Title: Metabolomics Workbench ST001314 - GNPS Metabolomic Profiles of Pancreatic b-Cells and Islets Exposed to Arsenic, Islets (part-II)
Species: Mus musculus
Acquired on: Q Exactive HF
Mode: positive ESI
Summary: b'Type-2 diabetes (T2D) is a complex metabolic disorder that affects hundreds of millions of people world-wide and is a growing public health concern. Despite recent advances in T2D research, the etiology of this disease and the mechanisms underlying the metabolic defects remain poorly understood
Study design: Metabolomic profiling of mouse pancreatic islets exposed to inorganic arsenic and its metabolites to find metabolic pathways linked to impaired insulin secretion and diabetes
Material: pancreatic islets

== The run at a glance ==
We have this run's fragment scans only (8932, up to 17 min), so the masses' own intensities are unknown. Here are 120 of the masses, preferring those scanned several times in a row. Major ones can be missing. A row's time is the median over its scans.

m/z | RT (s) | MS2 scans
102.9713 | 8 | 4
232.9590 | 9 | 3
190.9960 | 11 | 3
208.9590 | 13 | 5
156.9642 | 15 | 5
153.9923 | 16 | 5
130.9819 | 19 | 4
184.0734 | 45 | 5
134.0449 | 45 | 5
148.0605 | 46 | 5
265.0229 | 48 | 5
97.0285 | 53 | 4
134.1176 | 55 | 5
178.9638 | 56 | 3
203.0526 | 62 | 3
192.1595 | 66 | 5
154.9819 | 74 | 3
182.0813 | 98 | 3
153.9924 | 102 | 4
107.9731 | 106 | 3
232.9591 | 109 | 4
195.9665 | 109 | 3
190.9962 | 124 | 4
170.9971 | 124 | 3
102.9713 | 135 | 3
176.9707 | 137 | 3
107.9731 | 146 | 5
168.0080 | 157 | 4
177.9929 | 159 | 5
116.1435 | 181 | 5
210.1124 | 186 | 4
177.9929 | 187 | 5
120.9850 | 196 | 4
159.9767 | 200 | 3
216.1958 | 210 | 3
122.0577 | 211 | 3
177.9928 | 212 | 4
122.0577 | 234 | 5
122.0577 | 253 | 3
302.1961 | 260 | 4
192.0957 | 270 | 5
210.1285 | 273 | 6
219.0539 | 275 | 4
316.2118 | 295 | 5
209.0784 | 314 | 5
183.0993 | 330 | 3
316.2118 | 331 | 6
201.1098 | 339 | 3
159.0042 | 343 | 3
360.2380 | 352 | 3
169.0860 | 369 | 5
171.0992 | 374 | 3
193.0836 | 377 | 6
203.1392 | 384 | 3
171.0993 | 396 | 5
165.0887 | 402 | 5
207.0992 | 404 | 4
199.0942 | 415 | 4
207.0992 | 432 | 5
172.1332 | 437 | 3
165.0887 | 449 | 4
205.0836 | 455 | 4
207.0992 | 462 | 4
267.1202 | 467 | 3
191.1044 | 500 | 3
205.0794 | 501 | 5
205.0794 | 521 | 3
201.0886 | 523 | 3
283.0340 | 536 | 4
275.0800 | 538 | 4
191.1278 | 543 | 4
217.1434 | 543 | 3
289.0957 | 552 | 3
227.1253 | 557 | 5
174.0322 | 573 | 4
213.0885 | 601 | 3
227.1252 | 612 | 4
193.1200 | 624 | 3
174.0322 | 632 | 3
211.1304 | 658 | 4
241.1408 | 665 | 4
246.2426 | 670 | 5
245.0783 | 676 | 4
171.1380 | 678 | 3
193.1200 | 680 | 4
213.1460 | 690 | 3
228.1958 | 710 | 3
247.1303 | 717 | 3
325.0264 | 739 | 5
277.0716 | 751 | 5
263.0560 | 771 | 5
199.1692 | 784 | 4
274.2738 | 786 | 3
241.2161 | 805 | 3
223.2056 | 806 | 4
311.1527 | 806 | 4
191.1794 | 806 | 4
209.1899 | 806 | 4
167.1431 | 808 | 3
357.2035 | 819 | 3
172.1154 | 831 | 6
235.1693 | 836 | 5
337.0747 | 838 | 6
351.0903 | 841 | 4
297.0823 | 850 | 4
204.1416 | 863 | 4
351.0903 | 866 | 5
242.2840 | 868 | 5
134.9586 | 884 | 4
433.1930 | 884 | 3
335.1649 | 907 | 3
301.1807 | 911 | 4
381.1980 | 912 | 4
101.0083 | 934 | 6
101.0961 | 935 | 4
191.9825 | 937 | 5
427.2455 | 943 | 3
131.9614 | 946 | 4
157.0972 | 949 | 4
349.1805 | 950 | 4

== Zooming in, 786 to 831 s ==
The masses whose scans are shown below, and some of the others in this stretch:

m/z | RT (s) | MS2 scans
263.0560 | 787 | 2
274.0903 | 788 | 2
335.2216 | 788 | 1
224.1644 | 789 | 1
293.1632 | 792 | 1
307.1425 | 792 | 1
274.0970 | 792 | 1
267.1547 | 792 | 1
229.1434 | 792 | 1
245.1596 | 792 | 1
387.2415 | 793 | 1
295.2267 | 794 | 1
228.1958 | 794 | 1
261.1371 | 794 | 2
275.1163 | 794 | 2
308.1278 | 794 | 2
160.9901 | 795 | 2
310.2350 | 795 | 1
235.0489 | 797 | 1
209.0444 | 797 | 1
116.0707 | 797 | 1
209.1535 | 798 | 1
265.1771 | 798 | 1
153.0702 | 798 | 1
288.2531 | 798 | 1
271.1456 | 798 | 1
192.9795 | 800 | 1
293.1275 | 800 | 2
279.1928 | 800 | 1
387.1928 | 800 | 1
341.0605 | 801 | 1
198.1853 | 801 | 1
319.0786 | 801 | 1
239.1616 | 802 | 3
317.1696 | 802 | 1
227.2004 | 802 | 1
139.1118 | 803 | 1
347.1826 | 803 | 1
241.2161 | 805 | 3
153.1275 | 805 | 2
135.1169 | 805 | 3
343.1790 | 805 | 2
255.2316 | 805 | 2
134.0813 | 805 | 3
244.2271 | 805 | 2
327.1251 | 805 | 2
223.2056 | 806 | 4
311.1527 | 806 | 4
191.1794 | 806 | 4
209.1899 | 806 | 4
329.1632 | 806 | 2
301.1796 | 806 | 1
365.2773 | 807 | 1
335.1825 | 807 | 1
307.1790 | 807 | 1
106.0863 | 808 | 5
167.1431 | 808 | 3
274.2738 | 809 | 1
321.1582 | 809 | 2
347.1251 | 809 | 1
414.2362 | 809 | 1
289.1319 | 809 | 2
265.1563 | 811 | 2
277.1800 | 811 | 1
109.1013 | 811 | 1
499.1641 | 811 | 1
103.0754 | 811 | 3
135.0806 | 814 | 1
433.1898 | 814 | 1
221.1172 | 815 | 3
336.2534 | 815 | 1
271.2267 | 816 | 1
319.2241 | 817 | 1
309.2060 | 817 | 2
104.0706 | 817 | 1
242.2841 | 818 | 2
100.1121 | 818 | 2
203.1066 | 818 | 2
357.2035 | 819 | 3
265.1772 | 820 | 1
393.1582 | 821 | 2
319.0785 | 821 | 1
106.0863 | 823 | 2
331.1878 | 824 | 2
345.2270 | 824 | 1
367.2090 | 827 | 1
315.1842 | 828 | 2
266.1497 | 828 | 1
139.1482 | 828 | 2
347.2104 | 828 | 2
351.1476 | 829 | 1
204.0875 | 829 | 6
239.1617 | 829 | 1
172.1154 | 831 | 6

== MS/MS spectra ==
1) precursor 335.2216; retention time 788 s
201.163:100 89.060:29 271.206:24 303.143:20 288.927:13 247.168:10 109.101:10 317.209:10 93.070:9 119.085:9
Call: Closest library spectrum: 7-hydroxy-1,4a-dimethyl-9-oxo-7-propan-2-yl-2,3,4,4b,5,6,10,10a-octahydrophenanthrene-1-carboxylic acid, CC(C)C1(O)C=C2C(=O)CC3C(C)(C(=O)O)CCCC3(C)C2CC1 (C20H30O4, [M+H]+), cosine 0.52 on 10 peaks; too weak to name it. Candidate ion formulas, none certain: C20H31O4+ 0.88. The first would be C20H30O4 as [M+H]+. Under C20H31O4+: fragments: 201.163 C15H21+, 119.085 C9H11+, 109.101 C8H13+, 93.070 C7H9+. Mass differences fit CH2O2 + H2O to 271.206.

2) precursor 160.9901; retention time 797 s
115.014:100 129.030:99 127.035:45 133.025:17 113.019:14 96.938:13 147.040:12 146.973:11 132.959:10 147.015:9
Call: Probably not a sample metabolite as such: magnesium adduct ion, MgC7H5OS+.

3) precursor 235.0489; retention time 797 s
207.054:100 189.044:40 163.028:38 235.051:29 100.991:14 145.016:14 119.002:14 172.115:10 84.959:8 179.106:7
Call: Reads as metal adduct ion.

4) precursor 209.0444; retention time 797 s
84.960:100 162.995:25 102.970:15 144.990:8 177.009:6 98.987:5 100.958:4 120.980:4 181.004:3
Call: Probably not a sample metabolite as such: calcium adduct ion, CaC5H12N3O2Na+.

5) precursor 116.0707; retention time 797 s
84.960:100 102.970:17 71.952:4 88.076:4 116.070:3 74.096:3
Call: Composition C5H10NO2+; not identified further. Some main peaks are unassigned, so the spectrum may be mixed.

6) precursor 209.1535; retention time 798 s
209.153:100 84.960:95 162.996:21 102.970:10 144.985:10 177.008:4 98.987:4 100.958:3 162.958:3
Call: Best ion formula, uncertain: C13H21O2+. This spectrum alone may not be enough to confirm it. Some main peaks are unassigned, so the spectrum may be mixed.

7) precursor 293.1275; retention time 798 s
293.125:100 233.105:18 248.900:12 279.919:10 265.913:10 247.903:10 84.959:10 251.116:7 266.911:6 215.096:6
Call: Mass differences fit C2H2O to 251.116, C2H4O2 to 233.105.

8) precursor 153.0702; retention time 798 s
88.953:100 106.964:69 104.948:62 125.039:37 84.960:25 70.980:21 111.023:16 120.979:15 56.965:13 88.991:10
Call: Mass differences fit C2H4 to 125.039, C3H6 to 111.023.

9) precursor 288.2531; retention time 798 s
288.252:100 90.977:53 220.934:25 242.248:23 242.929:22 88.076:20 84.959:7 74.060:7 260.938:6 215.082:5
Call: Likely formula C16H33NO3 ([M+H]+, ion C16H34NO3+).

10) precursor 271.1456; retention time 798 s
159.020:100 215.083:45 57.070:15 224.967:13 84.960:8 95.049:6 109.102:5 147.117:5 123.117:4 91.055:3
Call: Likely formula C14H23O3P ([M+H]+, ion C14H24O3P+). Likely class: Benzene and substituted derivatives.
Structure candidates for C14H23O3P [M+H]+, most likely first:
  (2,4-ditert-butylphenyl) dihydrogen phosphite, CC(C)(C)c1ccc(OP(O)O)c(C(C)(C)C)c1, p=36%
  something else, p=64%
Peak assignments:
  57.070 C4H9+
  109.102 C8H13+
  123.117 C9H15+
  147.117 C11H15+
  159.020 C6H8O3P+
  215.083 C10H16O3P+ loss of C4H8

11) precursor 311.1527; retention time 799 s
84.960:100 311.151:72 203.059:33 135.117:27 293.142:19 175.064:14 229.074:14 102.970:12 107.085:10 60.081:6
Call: Mass differences fit H2O to 293.142.

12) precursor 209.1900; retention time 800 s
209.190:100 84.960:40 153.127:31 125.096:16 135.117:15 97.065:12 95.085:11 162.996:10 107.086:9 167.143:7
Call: Composition C14H25O+; not identified further.
Peak assignments:
  95.085 C7H11+
  97.065 C6H9O+
  107.086 C8H11+
  125.096 C8H13O+ loss of C6H12
  135.117 C10H15+ loss of C4H10O
  153.127 C10H17O+ loss of C4H8
  167.143 C11H19O+ loss of C3H6
  209.190 C14H25O+ (precursor)

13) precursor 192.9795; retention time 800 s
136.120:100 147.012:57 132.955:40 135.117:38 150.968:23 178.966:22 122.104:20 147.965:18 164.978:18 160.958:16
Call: Reads as inorganic or metal-containing ion. A better scan would help confirm this.

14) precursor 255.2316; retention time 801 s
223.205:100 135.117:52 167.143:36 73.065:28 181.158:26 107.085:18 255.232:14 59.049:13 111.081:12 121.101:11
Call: Composition C16H31O2+; not identified further.
Peak assignments:
  59.049 C3H7O+
  73.065 C4H9O+
  107.085 C8H11+
  111.081 C7H11O+
  121.101 C9H13+
  135.117 C10H15+
  167.143 C11H19O+ loss of C5H12O
  181.158 C12H21O+ loss of C4H10O
  223.205 C15H27O+ loss of CH4O
  255.232 C16H31O2+ (precursor)

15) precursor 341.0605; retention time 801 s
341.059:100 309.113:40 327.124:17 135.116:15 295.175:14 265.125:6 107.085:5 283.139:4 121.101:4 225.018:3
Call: Composition C20H14NaO2S+; not identified further. This ion alone may not settle the call.

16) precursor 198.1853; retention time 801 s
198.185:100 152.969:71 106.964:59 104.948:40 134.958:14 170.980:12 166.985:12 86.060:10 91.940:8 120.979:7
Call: Reads as inorganic or metal-containing ion.

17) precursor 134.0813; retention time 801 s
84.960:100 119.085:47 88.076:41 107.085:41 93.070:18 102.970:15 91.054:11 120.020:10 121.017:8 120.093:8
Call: Likely formula C5H11NO3 ([M+H]+, ion C5H12NO3+). Some main peaks are unassigned, so the spectrum may be mixed.

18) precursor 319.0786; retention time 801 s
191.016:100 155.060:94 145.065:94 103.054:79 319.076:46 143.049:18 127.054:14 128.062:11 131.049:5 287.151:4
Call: Likely formula C20H14O2S ([M+H]+, ion C20H15O2S+). Likely class: Naphthalenes.
Structure candidates for C20H14O2S [M+H]+, most likely first:
  2-naphthalen-2-ylsulfonylnaphthalene, O=S(=O)(c1ccc2ccccc2c1)c1ccc2ccccc2c1, p=24%
  2-naphthalen-1-ylsulfonylnaphthalene, O=S(=O)(c1ccc2ccccc2c1)c1cccc2ccccc12, p=12%
  1-naphthalen-1-ylsulfonylnaphthalene, O=S(=O)(c1cccc2ccccc12)c1cccc2ccccc12, p=7%
  something else, p=57%
Peak assignments:
  103.054 C8H7+
  127.054 C10H7+
  128.062 C10H8+•
  131.049 C9H7O+
  143.049 C10H7O+
  145.065 C10H9O+
  191.016 C10H7O2S+
  319.076 C20H15O2S+ (precursor)

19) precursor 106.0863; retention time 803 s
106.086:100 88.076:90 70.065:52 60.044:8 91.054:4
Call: C4H11NO2, seen as [M+H]+; assigned to Diethanolamine, OCCNCCO. Likely class: Organonitrogen compounds.
Structure candidates for C4H11NO2 [M+H]+, most likely first:
  Diethanolamine, OCCNCCO, p=92%
  something else, p=8%
Peak assignments:
  60.044 C2H6NO+ loss of C2H6O
  70.065 C4H8N+ loss of 2 H2O
  88.076 C4H10NO+ loss of H2O
  106.086 C4H12NO2+ (precursor)

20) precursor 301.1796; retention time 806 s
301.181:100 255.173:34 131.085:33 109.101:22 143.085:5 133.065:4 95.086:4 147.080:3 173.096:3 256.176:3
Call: Likely formula C19H24O3 ([M+H]+, ion C19H25O3+). Likely class: Prenol lipids.
Structure candidates for C19H24O3 [M+H]+, most likely first:
  Angustanoic acid G, CC(=O)c1ccc2c(c1)CCC1C(C)(C(=O)O)CCCC21C, p=49%
  something else, p=51%
Peak assignments:
  95.086 C7H11+
  109.101 C8H13+
  131.085 C10H11+
  133.065 C9H9O+
  143.085 C11H11+
  147.080 C10H11O+
  173.096 C12H13O+
  301.181 C19H25O3+ (precursor)

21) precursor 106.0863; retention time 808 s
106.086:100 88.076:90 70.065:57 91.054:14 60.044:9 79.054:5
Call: Composition C4H12NO2+; not identified further. Likely class: Organonitrogen compounds. May be an in-source fragment.
Peak assignments:
  60.044 C2H6NO+ loss of C2H6O
  70.065 C4H8N+ loss of 2 H2O
  88.076 C4H10NO+ loss of H2O
  106.086 C4H12NO2+ (precursor)

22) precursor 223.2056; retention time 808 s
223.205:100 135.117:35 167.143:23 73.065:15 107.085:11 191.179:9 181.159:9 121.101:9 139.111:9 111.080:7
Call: Composition C15H27O+; not identified further.
Peak assignments:
  73.065 C4H9O+
  107.085 C8H11+
  111.080 C7H11O+
  121.101 C9H13+
  135.117 C10H15+ loss of C5H12O
  139.111 C9H15O+ loss of C6H12
  167.143 C11H19O+ loss of C4H8
  181.159 C12H21O+ loss of C3H6
  191.179 C14H23+ loss of CH4O
  223.205 C15H27O+ (precursor)

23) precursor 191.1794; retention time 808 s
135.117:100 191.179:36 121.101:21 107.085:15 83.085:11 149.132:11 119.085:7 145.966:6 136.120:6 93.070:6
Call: Composition C14H23+; not identified further.
Structure candidates for C14H24O [M+H-H2O]+, most likely first:
  CC(C)=CC1(O)C2(C)CCC(C2)C1(C)C, p=4%
  2-methyl-4-(2,6,6-trimethylcyclohexen-1-yl)but-3-en-2-ol, CC1=C(C=CC(C)(C)O)C(C)(C)CCC1, p=4%
  1,2,3,3,5,6-hexamethylbicyclo[2.2.2]oct-5-en-2-ol, CC1=C(C)C2(C)CCC1C(C)(C)C2(C)O, p=3%
  something else, p=89%
Peak assignments:
  83.085 C6H11+
  93.070 C7H9+ loss of C7H14
  107.085 C8H11+ loss of C6H12
  119.085 C9H11+ loss of C5H12
  121.101 C9H13+ loss of C5H10
  135.117 C10H15+ loss of C4H8
  149.132 C11H17+ loss of C3H6
  191.179 C14H23+ (precursor)

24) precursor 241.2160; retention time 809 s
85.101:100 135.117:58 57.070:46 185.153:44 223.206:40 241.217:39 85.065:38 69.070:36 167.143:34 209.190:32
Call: Likely formula C15H28O2 ([M+H]+, ion C15H29O2+).
Peak assignments:
  57.070 C4H9+
  69.070 C5H9+
  85.065 C5H9O+
  85.101 C6H13+
  167.143 C11H19O+ loss of C4H10O
  185.153 C11H21O2+ loss of C4H8
  209.190 C14H25O+ loss of CH4O
  223.206 C15H27O+ loss of H2O
  241.217 C15H29O2+ (precursor)

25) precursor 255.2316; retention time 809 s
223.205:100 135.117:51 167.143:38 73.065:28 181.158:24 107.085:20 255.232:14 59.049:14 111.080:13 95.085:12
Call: Composition C16H31O2+; not identified further.
Peak assignments:
  59.049 C3H7O+
  73.065 C4H9O+
  95.085 C7H11+
  107.085 C8H11+
  111.080 C7H11O+
  135.117 C10H15+
  167.143 C11H19O+ loss of C5H12O
  181.158 C12H21O+ loss of C4H10O
  223.205 C15H27O+ loss of CH4O
  255.232 C16H31O2+ (precursor)

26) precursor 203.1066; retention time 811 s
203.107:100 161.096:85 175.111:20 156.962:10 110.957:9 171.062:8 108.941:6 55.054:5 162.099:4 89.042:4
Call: Composition C13H15O2+; not identified further.
Peak assignments:
  55.054 C4H7+
  161.096 C11H13O+ loss of C2H2O
  175.111 C12H15O+ loss of CO
  203.107 C13H15O2+ (precursor)

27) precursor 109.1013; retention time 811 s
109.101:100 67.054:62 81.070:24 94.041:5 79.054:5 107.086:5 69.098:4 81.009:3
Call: Composition C8H13+; not identified further.
Peak assignments:
  67.054 C5H7+ loss of C3H6
  79.054 C6H7+ loss of C2H6
  81.070 C6H9+ loss of C2H4
  109.101 C8H13+ (precursor)

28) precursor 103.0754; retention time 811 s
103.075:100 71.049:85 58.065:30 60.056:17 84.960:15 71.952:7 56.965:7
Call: Likely formula C5H10O2 ([M+H]+, ion C5H11O2+).
Structure candidates for C5H10O2 [M+H]+, most likely first:
  Methyl isobutyrate, COC(=O)C(C)C, p=44%
  Methyl butyrate, CCCC(=O)OC, p=9%
  something else, p=47%
Peak assignments:
  71.049 C4H7O+ loss of CH4O
  103.075 C5H11O2+ (precursor)

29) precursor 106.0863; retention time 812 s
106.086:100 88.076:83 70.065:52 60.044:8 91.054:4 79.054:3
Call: Composition C4H12NO2+; not identified further. Likely class: Organonitrogen compounds. May be an in-source fragment.
Peak assignments:
  60.044 C2H6NO+ loss of C2H6O
  70.065 C4H8N+ loss of 2 H2O
  88.076 C4H10NO+ loss of H2O
  106.086 C4H12NO2+ (precursor)

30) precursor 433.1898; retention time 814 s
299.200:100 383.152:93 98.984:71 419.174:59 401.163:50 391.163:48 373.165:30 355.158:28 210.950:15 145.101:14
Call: Mass differences fit CH4O to 401.163.

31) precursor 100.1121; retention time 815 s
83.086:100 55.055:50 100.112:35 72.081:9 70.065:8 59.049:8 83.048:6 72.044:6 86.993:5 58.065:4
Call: Composition C6H14N+; not identified further. Likely class: Organonitrogen compounds.
Peak assignments:
  55.055 C4H7+ loss of C2H7N
  70.065 C4H8N+ loss of C2H6
  72.081 C4H10N+ loss of C2H4
  83.086 C6H11+ loss of NH3
  100.112 C6H14N+ (precursor)

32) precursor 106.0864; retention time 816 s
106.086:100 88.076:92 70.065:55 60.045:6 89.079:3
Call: C4H11NO2, seen as [M+H]+; assigned to Diethanolamine, OCCNCCO. Likely class: Organonitrogen compounds.
Structure candidates for C4H11NO2 [M+H]+, most likely first:
  Diethanolamine, OCCNCCO, p=92%
  something else, p=8%
Peak assignments:
  60.045 C2H6NO+ loss of C2H6O
  70.065 C4H8N+ loss of 2 H2O
  88.076 C4H10NO+ loss of H2O
  106.086 C4H12NO2+ (precursor)

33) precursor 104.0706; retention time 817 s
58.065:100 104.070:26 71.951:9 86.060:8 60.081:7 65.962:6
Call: Likely formula C4H9NO2 ([M+H]+, ion C4H10NO2+).
Peak assignments:
  58.065 C3H8N+ loss of CH2O2
  60.081 C3H10N+ loss of CO2
  86.060 C4H8NO+ loss of H2O
  104.070 C4H10NO2+ (precursor)

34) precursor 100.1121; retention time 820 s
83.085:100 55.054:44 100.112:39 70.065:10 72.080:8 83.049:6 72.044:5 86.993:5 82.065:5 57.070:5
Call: Composition C6H14N+; not identified further. Likely class: Organonitrogen compounds.
Peak assignments:
  55.054 C4H7+ loss of C2H7N
  57.070 C4H9+ loss of C2H5N
  70.065 C4H8N+ loss of C2H6
  72.080 C4H10N+ loss of C2H4
  83.085 C6H11+ loss of NH3
  100.112 C6H14N+ (precursor)

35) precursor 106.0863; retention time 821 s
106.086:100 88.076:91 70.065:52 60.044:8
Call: C4H11NO2, seen as [M+H]+; assigned to Diethanolamine, OCCNCCO. Likely class: Organonitrogen compounds.
Structure candidates for C4H11NO2 [M+H]+, most likely first:
  Diethanolamine, OCCNCCO, p=92%
  something else, p=8%
Peak assignments:
  60.044 C2H6NO+ loss of C2H6O
  70.065 C4H8N+ loss of 2 H2O
  88.076 C4H10NO+ loss of H2O
  106.086 C4H12NO2+ (precursor)

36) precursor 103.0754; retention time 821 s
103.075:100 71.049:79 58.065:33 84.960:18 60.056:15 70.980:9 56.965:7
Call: Likely formula C5H10O2 ([M+H]+, ion C5H11O2+).
Structure candidates for C5H10O2 [M+H]+, most likely first:
  Methyl isobutyrate, COC(=O)C(C)C, p=44%
  Methyl butyrate, CCCC(=O)OC, p=9%
  something else, p=47%
Peak assignments:
  71.049 C4H7O+ loss of CH4O
  103.075 C5H11O2+ (precursor)

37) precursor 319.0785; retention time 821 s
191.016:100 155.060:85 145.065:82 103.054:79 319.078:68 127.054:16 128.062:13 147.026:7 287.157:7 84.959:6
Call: Likely formula C20H14O2S ([M+H]+, ion C20H15O2S+). Likely class: Naphthalenes.
Structure candidates for C20H14O2S [M+H]+, most likely first:
  2-naphthalen-2-ylsulfonylnaphthalene, O=S(=O)(c1ccc2ccccc2c1)c1ccc2ccccc2c1, p=24%
  2-naphthalen-1-ylsulfonylnaphthalene, O=S(=O)(c1ccc2ccccc2c1)c1cccc2ccccc12, p=12%
  1-naphthalen-1-ylsulfonylnaphthalene, O=S(=O)(c1cccc2ccccc12)c1cccc2ccccc12, p=7%
  something else, p=57%
Peak assignments:
  103.054 C8H7+
  127.054 C10H7+
  128.062 C10H8+•
  145.065 C10H9O+
  147.026 C9H7S+
  191.016 C10H7O2S+
  319.078 C20H15O2S+ (precursor)

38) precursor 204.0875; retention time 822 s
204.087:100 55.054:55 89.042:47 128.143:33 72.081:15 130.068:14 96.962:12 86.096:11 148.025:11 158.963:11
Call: Composition C9H18NS2+; not identified further.
Peak assignments:
  55.054 C4H7+
  72.081 C4H10N+
  86.096 C5H12N+
  89.042 C4H9S+
  128.143 C8H18N+ loss of CS2
  130.068 C6H12NS+ loss of C3H6S
  148.025 C5H10NS2+ loss of C4H8
  204.087 C9H18NS2+ (precursor)

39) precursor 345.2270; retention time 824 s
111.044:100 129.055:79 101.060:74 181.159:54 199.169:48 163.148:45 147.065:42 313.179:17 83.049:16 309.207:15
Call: Likely formula C18H32O6 ([M+H]+, ion C18H33O6+).
Structure candidates for C18H32O6 [M+H]+, most likely first:
  O=C(O)CCCCCCCCCCCOC(=O)CCCCC(=O)O (in silico), p=12%
  something else, p=88%
Peak assignments:
  83.049 C5H7O+
  101.060 C5H9O2+
  111.044 C6H7O2+
  129.055 C6H9O3+
  147.065 C6H11O4+
  163.148 C12H19+
  181.159 C12H21O+
  199.169 C12H23O2+
  309.207 C18H29O4+ loss of 2 H2O

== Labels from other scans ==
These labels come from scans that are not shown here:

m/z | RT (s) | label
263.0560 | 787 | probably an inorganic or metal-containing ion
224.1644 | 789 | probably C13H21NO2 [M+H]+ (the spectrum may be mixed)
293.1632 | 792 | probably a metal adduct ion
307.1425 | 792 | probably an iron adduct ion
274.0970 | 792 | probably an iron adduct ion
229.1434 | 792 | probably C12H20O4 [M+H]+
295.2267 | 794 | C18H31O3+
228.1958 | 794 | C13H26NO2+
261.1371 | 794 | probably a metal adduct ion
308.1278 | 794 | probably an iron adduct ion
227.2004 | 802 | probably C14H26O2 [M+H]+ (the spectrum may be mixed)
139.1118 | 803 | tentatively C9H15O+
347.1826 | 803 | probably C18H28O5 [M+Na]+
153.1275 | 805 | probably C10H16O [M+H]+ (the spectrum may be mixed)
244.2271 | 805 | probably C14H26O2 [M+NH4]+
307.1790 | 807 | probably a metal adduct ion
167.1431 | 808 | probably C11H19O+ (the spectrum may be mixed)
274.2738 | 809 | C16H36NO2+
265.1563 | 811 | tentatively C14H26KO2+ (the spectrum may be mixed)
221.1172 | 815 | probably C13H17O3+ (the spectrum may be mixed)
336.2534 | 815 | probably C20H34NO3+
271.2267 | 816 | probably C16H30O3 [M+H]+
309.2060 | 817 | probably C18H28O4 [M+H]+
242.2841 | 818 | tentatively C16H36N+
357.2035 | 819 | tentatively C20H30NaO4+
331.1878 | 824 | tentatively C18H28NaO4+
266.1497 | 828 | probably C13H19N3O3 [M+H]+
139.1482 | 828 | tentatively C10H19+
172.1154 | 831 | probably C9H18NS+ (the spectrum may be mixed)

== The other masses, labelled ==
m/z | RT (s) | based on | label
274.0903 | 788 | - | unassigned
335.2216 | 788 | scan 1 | unassigned
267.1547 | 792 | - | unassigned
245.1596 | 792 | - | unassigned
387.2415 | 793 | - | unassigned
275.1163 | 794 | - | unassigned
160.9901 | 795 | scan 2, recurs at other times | probably a magnesium adduct ion (perhaps background, or a peak's tail)
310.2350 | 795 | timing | probably [M+Na]+ of the molecule that gives 288.2531 (C16H33NO3)
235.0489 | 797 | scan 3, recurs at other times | probably a metal adduct ion (perhaps background, or a peak's tail)
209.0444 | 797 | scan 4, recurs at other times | probably a calcium adduct ion (perhaps background, or a peak's tail)
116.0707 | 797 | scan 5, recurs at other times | probably C5H10NO2+ (the spectrum may be mixed) (perhaps background, or a peak's tail)
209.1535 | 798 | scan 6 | tentatively C13H21O2+ (the spectrum may be mixed)
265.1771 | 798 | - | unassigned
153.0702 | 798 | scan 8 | unassigned
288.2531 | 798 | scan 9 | probably C16H33NO3 [M+H]+
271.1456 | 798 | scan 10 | probably C14H23O3P [M+H]+
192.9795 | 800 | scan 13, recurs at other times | probably an inorganic or metal-containing ion (perhaps background, or a peak's tail)
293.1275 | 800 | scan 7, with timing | probably [M+Na]+ of the molecule that gives 271.1456 (C14H23O3P)
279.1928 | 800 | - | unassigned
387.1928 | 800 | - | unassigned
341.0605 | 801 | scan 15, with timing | probably [M+Na]+ of the molecule that gives 319.0786 (C20H14O2S)
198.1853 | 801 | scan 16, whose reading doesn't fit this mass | unassigned
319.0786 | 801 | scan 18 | probably C20H14O2S [M+H]+
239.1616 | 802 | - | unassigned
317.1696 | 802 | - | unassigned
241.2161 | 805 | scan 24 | probably C15H28O2 [M+H]+
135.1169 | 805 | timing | probably [M+H-H2O]+ of the molecule that gives 153.1275 (C10H16O)
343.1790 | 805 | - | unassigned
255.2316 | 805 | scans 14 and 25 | C16H31O2+
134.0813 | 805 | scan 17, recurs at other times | probably C5H11NO3 [M+H]+ (the spectrum may be mixed) (perhaps background, or a peak's tail)
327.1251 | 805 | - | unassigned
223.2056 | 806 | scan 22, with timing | probably [M+H-H2O]+ of the molecule that gives 241.2161 (C15H28O2)
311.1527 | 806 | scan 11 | unassigned
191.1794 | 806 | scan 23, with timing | probably [M+H-2H2O]+ of the molecule that gives 227.2004 (C14H26O2)
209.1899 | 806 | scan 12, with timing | probably [M+H-H2O]+ of the molecule that gives 227.2004 (C14H26O2)
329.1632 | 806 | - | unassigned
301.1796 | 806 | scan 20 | probably C19H24O3 [M+H]+
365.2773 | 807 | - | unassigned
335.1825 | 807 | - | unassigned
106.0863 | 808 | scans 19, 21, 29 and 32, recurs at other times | Diethanolamine, C4H11NO2 [M+H]+, usually a lab contaminant (perhaps background, or a peak's tail)
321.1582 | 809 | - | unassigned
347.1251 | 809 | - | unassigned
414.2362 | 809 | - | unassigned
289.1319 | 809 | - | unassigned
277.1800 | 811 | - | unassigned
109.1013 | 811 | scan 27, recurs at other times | C8H13+ (perhaps background, or a peak's tail)
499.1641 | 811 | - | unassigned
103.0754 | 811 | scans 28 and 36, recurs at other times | probably C5H10O2 [M+H]+ (perhaps background, or a peak's tail)
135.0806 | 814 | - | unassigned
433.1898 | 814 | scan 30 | unassigned
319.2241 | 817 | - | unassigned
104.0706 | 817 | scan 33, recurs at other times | probably C4H9NO2 [M+H]+ (perhaps background, or a peak's tail)
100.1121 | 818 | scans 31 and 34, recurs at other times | C6H14N+ (perhaps background, or a peak's tail)
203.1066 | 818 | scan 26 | C13H15O2+
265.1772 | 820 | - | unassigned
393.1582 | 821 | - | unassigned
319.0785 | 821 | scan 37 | probably C20H14O2S [M+H]+
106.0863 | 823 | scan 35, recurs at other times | Diethanolamine, C4H11NO2 [M+H]+, usually a lab contaminant (perhaps background, or a peak's tail)
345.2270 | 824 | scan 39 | probably C18H32O6 [M+H]+
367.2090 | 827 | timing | probably [M+Na]+ of the molecule that gives 345.2270 (C18H32O6)
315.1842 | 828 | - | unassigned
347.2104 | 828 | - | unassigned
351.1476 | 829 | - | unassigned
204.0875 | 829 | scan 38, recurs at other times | C9H18NS2+ (perhaps background, or a peak's tail)
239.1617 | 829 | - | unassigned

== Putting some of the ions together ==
- At 798 s, 2 masses probably come from one molecule, C16H33NO3: 288.2531 [M+H]+ and 310.2350 [M+Na]+.
- At 798 s, 2 masses probably come from one molecule, C14H23O3P: 271.1456 [M+H]+ and 293.1275 [M+Na]+.
- At 801 s, 2 masses probably come from one molecule, C20H14O2S: 319.0786 [M+H]+ and 341.0605 [M+Na]+.
- At 802 s, 3 masses probably come from one molecule, C14H26O2: 227.2004 [M+H]+, 209.1899 [M+H-H2O]+ and 191.1794 [M+H-2H2O]+.
- At 805 s, 2 masses probably come from one molecule, C15H28O2: 241.2161 [M+H]+ and 223.2056 [M+H-H2O]+.
- At 805 s, 2 masses probably come from one molecule, C10H16O: 153.1275 [M+H]+ and 135.1169 [M+H-H2O]+.
- At 824 s, 2 masses probably come from one molecule, C18H32O6: 345.2270 [M+H]+ and 367.2090 [M+Na]+.